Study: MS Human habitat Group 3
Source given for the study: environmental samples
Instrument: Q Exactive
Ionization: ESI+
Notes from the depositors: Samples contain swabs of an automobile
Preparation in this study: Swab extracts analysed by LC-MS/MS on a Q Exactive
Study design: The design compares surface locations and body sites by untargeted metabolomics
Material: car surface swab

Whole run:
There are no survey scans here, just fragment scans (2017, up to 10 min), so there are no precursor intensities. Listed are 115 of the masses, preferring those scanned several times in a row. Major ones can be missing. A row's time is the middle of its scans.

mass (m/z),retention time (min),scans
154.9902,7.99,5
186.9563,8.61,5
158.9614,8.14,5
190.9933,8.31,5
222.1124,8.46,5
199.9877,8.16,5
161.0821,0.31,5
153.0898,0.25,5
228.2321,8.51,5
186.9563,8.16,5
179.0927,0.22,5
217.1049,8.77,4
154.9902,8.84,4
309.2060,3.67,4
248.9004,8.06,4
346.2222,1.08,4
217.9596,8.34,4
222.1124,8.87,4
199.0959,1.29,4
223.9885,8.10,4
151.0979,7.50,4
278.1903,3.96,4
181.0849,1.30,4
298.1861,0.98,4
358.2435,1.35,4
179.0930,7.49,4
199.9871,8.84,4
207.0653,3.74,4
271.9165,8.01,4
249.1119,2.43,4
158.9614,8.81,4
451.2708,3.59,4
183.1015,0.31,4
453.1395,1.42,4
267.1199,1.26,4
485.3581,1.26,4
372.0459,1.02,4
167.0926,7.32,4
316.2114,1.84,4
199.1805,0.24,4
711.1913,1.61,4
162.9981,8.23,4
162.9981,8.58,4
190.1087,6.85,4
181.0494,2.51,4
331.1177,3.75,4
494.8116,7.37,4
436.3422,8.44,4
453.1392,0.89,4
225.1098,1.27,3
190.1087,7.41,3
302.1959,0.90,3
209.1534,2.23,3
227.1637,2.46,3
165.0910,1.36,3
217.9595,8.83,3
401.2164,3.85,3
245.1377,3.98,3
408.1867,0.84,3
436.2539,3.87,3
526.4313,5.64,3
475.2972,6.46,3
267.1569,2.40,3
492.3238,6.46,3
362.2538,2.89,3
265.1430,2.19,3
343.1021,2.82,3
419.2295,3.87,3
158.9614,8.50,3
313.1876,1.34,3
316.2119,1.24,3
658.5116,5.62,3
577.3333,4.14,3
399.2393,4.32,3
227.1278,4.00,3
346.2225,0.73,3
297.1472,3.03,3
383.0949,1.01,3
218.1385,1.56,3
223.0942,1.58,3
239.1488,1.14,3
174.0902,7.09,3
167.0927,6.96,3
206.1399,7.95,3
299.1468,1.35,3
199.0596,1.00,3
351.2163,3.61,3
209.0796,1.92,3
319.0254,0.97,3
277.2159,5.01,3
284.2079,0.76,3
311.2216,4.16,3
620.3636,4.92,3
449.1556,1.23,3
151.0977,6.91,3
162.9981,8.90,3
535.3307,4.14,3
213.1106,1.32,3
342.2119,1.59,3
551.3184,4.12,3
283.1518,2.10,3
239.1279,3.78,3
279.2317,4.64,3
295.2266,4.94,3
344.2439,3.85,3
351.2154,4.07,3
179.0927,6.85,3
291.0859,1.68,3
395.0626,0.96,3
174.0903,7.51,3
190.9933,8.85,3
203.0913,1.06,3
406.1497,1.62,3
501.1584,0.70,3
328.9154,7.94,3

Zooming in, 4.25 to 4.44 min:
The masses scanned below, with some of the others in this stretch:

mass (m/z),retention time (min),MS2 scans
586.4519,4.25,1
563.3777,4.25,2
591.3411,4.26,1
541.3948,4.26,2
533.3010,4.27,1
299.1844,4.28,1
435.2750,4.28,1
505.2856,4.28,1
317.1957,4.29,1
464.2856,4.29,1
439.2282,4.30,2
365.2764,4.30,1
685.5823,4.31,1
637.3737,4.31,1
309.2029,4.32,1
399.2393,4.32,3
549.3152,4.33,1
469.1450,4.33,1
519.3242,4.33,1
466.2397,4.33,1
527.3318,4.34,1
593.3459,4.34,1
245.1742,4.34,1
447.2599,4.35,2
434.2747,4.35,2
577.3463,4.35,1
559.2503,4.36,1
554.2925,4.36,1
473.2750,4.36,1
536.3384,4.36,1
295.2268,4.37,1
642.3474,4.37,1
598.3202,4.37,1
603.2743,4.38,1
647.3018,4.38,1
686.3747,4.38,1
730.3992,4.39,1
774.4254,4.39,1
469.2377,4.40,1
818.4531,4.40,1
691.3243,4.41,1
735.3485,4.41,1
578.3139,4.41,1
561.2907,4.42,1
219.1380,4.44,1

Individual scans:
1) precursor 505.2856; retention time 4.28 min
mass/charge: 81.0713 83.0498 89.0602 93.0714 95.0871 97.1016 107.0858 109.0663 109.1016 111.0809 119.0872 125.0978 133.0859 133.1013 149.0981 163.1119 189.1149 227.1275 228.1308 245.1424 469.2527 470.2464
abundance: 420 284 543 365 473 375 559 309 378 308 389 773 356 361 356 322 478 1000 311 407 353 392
Fragments with one fitting formula: 111.0809 C7H11O+, 109.1016 C8H13+, 107.0858 C8H11+, 97.1016 C7H13+, 89.0602 C4H9O2+, 83.0498 C5H7O+. Often a marker: 89.0602 (polyethylene glycol unit); isomers are possible. No formula scored well. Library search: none.

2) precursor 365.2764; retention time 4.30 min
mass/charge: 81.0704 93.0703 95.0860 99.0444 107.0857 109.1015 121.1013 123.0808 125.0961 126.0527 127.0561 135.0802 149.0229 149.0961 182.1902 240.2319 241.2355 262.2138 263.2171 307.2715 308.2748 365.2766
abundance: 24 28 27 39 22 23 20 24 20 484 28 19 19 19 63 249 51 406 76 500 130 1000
[M+Na]+ of C19H38N2O3; probably Lauramidopropyl betaine, CCCCCCCCCCCC(=O)NCCC[N+](C)(C)CC(=O)[O-] or a near isomer.
Annotated peaks:
  81.0704: C6H9+
  93.0703: C7H9+
  95.0860: C7H11+
  99.0444: C5H7O2+
  107.0857: C8H11+
  109.1015: C8H13+
  121.1013: C9H13+
  123.0808: C8H11O+
  126.0527: C4H9NNaO2+
  182.1902: C12H24N+
  240.2319: C15H30NO+
  262.2138: C15H29NNaO+
  307.2715: C17H36N2NaO+ (loss of C2H2O2)
  365.2766: C19H38N2NaO3+ (precursor)

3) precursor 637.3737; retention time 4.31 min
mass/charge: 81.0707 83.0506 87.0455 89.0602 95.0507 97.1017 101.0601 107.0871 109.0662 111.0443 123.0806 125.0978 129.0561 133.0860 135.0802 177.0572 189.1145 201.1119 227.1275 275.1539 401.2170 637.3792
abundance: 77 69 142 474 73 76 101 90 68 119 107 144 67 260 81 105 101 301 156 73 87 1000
Fragments with one fitting formula: 123.0806 C8H11O+, 111.0443 C6H7O2+, 101.0601 C5H9O2+, 97.1017 C7H13+, 89.0602 C4H9O2+, 81.0707 C6H9+. Often a marker: 89.0602 (polyethylene glycol unit); isomers are possible. No formula scored well. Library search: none.

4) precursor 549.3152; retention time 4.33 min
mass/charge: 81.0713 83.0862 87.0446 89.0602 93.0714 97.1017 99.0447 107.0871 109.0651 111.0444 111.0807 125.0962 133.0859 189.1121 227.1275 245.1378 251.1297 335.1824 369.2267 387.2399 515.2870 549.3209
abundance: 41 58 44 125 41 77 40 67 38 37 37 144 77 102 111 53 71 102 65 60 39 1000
Fragments with one fitting formula: 111.0807 C7H11O+, 111.0444 C6H7O2+, 109.0651 C7H9O+, 99.0447 C5H7O2+, 97.1017 C7H13+, 89.0602 C4H9O2+, 87.0446 C4H7O2+, 83.0862 C6H11+. Often a marker: 89.0602 (polyethylene glycol unit); isomers are possible. No formula scored well. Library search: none.

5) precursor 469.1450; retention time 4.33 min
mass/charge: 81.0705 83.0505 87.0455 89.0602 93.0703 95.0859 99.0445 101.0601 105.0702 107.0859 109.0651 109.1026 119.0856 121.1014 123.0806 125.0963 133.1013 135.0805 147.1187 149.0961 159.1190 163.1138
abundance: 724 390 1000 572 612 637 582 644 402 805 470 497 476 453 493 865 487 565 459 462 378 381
Fragments with one fitting formula: 125.0963 C8H13O+, 123.0806 C8H11O+, 121.1014 C9H13+, 119.0856 C9H11+, 109.0651 C7H9O+, 107.0859 C8H11+, 105.0702 C8H9+, 101.0601 C5H9O2+, 99.0445 C5H7O2+, 95.0859 C7H11+, 93.0703 C7H9+, 89.0602 C4H9O2+, 81.0705 C6H9+. Often a marker: 89.0602 (polyethylene glycol unit); isomers are possible. No formula scored well. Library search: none.

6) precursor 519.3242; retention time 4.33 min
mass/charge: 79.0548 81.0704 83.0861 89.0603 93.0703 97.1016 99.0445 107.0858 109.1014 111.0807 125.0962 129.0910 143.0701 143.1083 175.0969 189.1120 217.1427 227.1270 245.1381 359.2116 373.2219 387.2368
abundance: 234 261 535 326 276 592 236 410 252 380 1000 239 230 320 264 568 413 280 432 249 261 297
Fragments with one fitting formula: 111.0807 C7H11O+, 109.1014 C8H13+, 107.0858 C8H11+, 99.0445 C5H7O2+, 97.1016 C7H13+, 93.0703 C7H9+, 89.0603 C4H9O2+, 83.0861 C6H11+, 81.0704 C6H9+, 79.0548 C6H7+. Often a marker: 89.0603 (polyethylene glycol unit); isomers are possible. No formula scored well. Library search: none.

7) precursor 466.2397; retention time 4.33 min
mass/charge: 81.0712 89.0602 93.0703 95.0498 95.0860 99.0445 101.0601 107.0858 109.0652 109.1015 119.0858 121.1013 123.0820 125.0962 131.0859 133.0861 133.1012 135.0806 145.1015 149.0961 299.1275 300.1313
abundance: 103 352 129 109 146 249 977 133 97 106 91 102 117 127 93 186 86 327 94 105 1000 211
Fragments with one fitting formula: 145.1015 C11H13+, 131.0859 C10H11+, 121.1013 C9H13+, 119.0858 C9H11+, 109.1015 C8H13+, 109.0652 C7H9O+, 107.0858 C8H11+, 101.0601 C5H9O2+, 99.0445 C5H7O2+, 95.0860 C7H11+, 95.0498 C6H7O+, 93.0703 C7H9+, 89.0602 C4H9O2+. Often a marker: 89.0602 (polyethylene glycol unit); isomers are possible. No formula scored well. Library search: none.

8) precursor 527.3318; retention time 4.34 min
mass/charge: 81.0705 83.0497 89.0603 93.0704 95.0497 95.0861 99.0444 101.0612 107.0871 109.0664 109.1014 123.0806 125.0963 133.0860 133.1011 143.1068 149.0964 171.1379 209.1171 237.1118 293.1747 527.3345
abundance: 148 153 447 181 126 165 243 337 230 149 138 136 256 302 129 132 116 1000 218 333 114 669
C30H48NaO6+; most likely C30H48O6 as [M+Na]+. No structure assigned. A better scan would help confirm this.
Annotated peaks:
  81.0705: C6H9+
  83.0497: C5H7O+
  93.0704: C7H9+
  95.0497: C6H7O+
  95.0861: C7H11+
  99.0444: C5H7O2+
  109.1014: C8H13+
  123.0806: C8H11O+
  125.0963: C8H13O+
  143.1068: C8H15O2+
  149.0964: C10H13O+
  171.1379: C10H19O2+
  209.1171: C12H17O3+
  237.1118: C13H17O4+
  293.1747: C17H25O4+
  527.3345: C30H48NaO6+ (precursor)

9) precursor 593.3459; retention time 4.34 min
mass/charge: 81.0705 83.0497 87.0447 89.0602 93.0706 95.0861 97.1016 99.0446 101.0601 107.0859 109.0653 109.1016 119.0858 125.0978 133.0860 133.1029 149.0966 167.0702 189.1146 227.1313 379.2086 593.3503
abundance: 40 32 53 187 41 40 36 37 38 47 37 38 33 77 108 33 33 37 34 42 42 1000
Fragments with one fitting formula: 149.0966 C10H13O+, 119.0858 C9H11+, 109.1016 C8H13+, 109.0653 C7H9O+, 107.0859 C8H11+, 101.0601 C5H9O2+, 99.0446 C5H7O2+, 97.1016 C7H13+, 95.0861 C7H11+, 93.0706 C7H9+, 89.0602 C4H9O2+, 87.0447 C4H7O2+, 83.0497 C5H7O+, 81.0705 C6H9+. Often a marker: 89.0602 (polyethylene glycol unit); isomers are possible. No formula scored well. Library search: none.

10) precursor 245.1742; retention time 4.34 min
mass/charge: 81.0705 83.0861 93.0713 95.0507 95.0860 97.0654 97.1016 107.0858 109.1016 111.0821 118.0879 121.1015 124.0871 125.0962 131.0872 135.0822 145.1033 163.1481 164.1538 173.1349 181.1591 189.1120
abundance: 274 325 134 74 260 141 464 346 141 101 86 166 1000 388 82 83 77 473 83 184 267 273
Tentatively Brassylic acid, O=C(O)CCCCCCCCCCCC(=O)O or a related isomer (C13H24O4, [M+H]+).
Annotated peaks:
  81.0705: C6H9+
  83.0861: C6H11+
  95.0860: C7H11+
  97.0654: C6H9O+
  97.1016: C7H13+
  107.0858: C8H11+
  109.1016: C8H13+
  121.1015: C9H13+
  125.0962: C8H13O+
  163.1481: C12H19+
  181.1591: C12H21O+ (loss of CH2O2 + H2O)
  189.1120: C9H17O4+ (loss of C4H8)

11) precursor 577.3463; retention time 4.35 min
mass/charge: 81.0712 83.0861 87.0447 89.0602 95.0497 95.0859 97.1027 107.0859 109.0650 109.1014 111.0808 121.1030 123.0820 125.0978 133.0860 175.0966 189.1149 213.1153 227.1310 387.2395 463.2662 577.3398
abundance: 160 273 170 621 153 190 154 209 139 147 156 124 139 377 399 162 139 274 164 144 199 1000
Fragments with one fitting formula: 111.0808 C7H11O+, 109.1014 C8H13+, 109.0650 C7H9O+, 107.0859 C8H11+, 95.0859 C7H11+, 95.0497 C6H7O+, 89.0602 C4H9O2+, 87.0447 C4H7O2+, 83.0861 C6H11+. Often a marker: 89.0602 (polyethylene glycol unit); isomers are possible. No formula scored well. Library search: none.

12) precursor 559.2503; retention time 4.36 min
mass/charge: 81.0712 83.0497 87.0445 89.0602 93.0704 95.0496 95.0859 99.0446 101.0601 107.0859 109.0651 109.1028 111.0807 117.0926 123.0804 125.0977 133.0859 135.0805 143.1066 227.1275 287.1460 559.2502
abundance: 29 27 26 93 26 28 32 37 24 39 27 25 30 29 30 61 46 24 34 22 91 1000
Fragments with one fitting formula: 111.0807 C7H11O+, 109.0651 C7H9O+, 107.0859 C8H11+, 101.0601 C5H9O2+, 99.0446 C5H7O2+, 95.0859 C7H11+, 95.0496 C6H7O+, 93.0704 C7H9+, 89.0602 C4H9O2+, 87.0445 C4H7O2+, 83.0497 C5H7O+. Often a marker: 89.0602 (polyethylene glycol unit); isomers are possible. No formula scored well. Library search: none.

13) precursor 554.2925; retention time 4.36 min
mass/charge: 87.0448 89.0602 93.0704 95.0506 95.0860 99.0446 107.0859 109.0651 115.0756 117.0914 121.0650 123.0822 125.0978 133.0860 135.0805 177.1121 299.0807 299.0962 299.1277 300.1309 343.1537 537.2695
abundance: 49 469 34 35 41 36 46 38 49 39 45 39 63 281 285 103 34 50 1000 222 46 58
Fragments with one fitting formula: 89.0602 C4H9O2+. Often a marker: 89.0602 (polyethylene glycol unit); isomers are possible. No formula scored well. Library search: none.

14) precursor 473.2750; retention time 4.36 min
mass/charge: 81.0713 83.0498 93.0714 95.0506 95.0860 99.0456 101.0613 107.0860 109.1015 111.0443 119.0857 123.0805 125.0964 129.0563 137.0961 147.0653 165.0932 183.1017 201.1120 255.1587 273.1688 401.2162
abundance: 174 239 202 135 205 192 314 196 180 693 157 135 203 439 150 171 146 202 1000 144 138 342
Ion formula probably C24H41O9+.
Annotated peaks:
  83.0498: C5H7O+
  95.0860: C7H11+
  107.0860: C8H11+
  109.1015: C8H13+
  111.0443: C6H7O2+
  119.0857: C9H11+
  123.0805: C8H11O+
  125.0964: C8H13O+
  137.0961: C9H13O+
  147.0653: C6H11O4+
  183.1017: C10H15O3+
  201.1120: C10H17O4+
  255.1587: C14H23O4+
  401.2162: C20H33O8+ (loss of C4H8O)

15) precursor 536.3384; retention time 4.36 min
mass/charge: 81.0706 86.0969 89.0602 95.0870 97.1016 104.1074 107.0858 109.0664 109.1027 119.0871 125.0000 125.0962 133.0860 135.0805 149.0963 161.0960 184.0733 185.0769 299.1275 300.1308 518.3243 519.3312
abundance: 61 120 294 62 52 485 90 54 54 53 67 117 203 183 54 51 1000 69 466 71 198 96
Fragments with one fitting formula: 107.0858 C8H11+, 104.1074 C5H14NO+, 97.1016 C7H13+, 89.0602 C4H9O2+, 86.0969 C5H12N+, 81.0706 C6H9+. Often a marker: 104.1074 (choline), 89.0602 (polyethylene glycol unit); isomers are possible. No formula scored well. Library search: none.

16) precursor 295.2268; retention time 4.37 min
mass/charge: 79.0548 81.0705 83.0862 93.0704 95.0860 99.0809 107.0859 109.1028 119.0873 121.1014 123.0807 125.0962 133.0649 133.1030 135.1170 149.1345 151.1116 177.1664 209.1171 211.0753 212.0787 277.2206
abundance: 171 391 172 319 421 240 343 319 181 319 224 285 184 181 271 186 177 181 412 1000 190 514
C18H31O3+; most likely C18H30O3 as [M+H]+. No structure assigned.
Annotated peaks:
  79.0548: C6H7+
  81.0705: C6H9+
  83.0862: C6H11+
  93.0704: C7H9+
  95.0860: C7H11+
  99.0809: C6H11O+
  107.0859: C8H11+
  121.1014: C9H13+
  123.0807: C8H11O+
  125.0962: C8H13O+
  133.0649: C9H9O+
  135.1170: C10H15+
  151.1116: C10H15O+
  209.1171: C12H17O3+ (loss of C6H14)

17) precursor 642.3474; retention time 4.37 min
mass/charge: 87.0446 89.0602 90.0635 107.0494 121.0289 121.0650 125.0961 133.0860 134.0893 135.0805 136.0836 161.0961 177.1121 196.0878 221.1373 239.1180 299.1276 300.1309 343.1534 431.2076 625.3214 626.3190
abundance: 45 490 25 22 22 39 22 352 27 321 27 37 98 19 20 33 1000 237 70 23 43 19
Ion formula probably C32H52NO12+.
Candidates for C32H48O12 [M+NH4]+, with the chance of each:
  CC(C)(c1ccc(O)cc1)c1ccc(OC(=O)OCCOCCOCCOCCOCCOCCOCCOCCO)cc1 (in silico) 10%
  none of these 90%
Annotated peaks:
  87.0446: C4H7O2+
  89.0602: C4H9O2+
  177.1121: C8H17O4+
  299.1276: C18H19O4+
  343.1534: C20H23O5+
  625.3214: C32H49O12+ (loss of NH3)

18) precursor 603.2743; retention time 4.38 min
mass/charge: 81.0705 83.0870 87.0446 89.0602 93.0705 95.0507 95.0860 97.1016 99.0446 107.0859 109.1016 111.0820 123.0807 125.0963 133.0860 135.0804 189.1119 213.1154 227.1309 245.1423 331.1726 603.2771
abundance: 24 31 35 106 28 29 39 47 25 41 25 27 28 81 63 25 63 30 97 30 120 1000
Fragments with one fitting formula: 125.0963 C8H13O+, 123.0807 C8H11O+, 109.1016 C8H13+, 107.0859 C8H11+, 99.0446 C5H7O2+, 97.1016 C7H13+, 95.0860 C7H11+, 93.0705 C7H9+, 89.0602 C4H9O2+, 87.0446 C4H7O2+, 81.0705 C6H9+. Often a marker: 89.0602 (polyethylene glycol unit); isomers are possible. No formula scored well. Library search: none.

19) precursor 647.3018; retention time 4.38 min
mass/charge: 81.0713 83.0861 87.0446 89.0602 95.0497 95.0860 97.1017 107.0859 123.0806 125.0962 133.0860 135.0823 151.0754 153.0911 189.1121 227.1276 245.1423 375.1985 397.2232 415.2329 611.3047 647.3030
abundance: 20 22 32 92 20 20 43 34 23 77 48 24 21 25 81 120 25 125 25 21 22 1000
Fragments with one fitting formula: 123.0806 C8H11O+, 107.0859 C8H11+, 97.1017 C7H13+, 95.0860 C7H11+, 95.0497 C6H7O+, 89.0602 C4H9O2+, 87.0446 C4H7O2+, 83.0861 C6H11+. Often a marker: 89.0602 (polyethylene glycol unit); isomers are possible. Tentative formulas, best first: C29H47N2O14+ 0.20. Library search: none.

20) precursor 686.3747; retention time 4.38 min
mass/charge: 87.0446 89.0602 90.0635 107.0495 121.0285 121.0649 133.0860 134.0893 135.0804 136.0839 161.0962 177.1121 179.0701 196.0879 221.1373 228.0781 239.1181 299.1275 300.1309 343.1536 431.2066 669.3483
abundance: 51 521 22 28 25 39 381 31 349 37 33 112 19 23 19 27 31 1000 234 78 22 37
Ion formula probably C34H56NO13+.
Annotated peaks:
  87.0446: C4H7O2+
  89.0602: C4H9O2+
  177.1121: C8H17O4+
  299.1275: C18H19O4+
  343.1536: C20H23O5+

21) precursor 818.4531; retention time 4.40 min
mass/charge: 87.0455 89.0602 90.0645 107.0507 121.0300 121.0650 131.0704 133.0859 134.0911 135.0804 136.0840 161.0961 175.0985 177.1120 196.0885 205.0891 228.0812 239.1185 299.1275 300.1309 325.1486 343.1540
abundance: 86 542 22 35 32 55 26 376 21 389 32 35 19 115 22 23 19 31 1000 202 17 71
Fragments with one fitting formula: 121.0650 C8H9O+, 89.0602 C4H9O2+. Often a marker: 89.0602 (polyethylene glycol unit); isomers are possible. No formula scored well. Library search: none.

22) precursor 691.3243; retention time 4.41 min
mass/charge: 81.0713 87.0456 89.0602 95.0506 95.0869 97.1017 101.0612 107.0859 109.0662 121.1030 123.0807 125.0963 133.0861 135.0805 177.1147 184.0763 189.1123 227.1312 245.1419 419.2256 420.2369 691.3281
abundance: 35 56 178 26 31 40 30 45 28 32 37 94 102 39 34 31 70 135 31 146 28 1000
Fragments with one fitting formula: 125.0963 C8H13O+, 123.0807 C8H11O+, 107.0859 C8H11+, 97.1017 C7H13+, 89.0602 C4H9O2+. Often a marker: 89.0602 (polyethylene glycol unit); isomers are possible. No formula scored well. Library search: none.

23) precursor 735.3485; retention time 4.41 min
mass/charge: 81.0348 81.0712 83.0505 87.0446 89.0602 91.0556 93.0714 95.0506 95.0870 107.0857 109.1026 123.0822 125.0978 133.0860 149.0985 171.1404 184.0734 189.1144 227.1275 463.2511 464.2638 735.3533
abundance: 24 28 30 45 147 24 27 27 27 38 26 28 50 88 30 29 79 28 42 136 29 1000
Fragments with one fitting formula: 107.0857 C8H11+, 89.0602 C4H9O2+, 87.0446 C4H7O2+. Often a marker: 89.0602 (polyethylene glycol unit); isomers are possible. No formula scored well. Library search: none.

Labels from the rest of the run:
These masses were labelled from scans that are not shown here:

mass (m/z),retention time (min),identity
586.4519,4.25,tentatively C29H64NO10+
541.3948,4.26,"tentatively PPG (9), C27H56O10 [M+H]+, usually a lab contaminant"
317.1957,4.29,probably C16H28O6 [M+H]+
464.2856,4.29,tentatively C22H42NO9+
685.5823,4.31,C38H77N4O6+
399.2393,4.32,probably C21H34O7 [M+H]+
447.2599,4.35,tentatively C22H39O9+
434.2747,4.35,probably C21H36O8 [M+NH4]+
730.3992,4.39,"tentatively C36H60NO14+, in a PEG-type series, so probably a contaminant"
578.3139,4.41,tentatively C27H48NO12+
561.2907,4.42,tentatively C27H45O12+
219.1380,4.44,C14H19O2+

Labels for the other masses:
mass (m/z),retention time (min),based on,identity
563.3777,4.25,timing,"probably [M+Na]+ of the molecule that gives 541.3948 (tentatively PPG (9)), usually a lab contaminant"
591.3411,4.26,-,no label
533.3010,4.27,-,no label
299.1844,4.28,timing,probably [M+H-H2O]+ of the molecule that gives 317.1957 (C16H28O6)
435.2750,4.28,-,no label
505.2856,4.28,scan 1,no label
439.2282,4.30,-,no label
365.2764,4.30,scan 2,"likely Lauramidopropyl betaine or an isomer, C19H38N2O3 [M+Na]+, usually a lab contaminant"
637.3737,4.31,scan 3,no label
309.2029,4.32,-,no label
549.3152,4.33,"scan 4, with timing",probably [M+2Na-H]+ of the molecule that gives 527.3318 (C30H48O6)
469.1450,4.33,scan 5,no label
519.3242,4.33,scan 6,no label
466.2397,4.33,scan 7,no label
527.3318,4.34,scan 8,probably C30H48O6 [M+Na]+
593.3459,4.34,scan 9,no label
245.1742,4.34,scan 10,"tentatively Brassylic acid or an isomer, C13H24O4 [M+H]+, usually a lab contaminant"
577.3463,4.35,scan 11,no label
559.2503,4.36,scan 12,no label
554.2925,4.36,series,"probably an ethoxylated polymer, in a series 44.026 Da apart in neutral mass"
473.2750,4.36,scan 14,tentatively C24H41O9+
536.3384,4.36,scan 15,no label
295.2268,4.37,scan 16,probably C18H30O3 [M+H]+
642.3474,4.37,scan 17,"tentatively C32H52NO12+, in a PEG-type series, so probably a contaminant"
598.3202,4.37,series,"probably an ethoxylated polymer, in a series 44.026 Da apart in neutral mass"
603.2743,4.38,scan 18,no label
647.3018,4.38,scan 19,no label
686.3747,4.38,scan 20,"tentatively C34H56NO13+, in a PEG-type series, so probably a contaminant"
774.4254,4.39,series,"probably an ethoxylated polymer, in a series 44.026 Da apart in neutral mass"
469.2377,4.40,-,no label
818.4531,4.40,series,"probably an ethoxylated polymer, in a series 44.026 Da apart in neutral mass"
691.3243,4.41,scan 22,no label
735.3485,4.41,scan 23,no label

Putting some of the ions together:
- At 4.26 min, 2 masses probably come from one molecule, tentatively PPG (9) (C27H56O10), usually a lab contaminant: 541.3948 [M+H]+ and 563.3777 [M+Na]+.
- At 4.29 min, 2 masses probably come from one molecule, C16H28O6: 317.1957 [M+H]+ and 299.1844 [M+H-H2O]+.
- At 4.34 min, 2 masses probably come from one molecule, C30H48O6: 527.3318 [M+Na]+ and 549.3152 [M+2Na-H]+.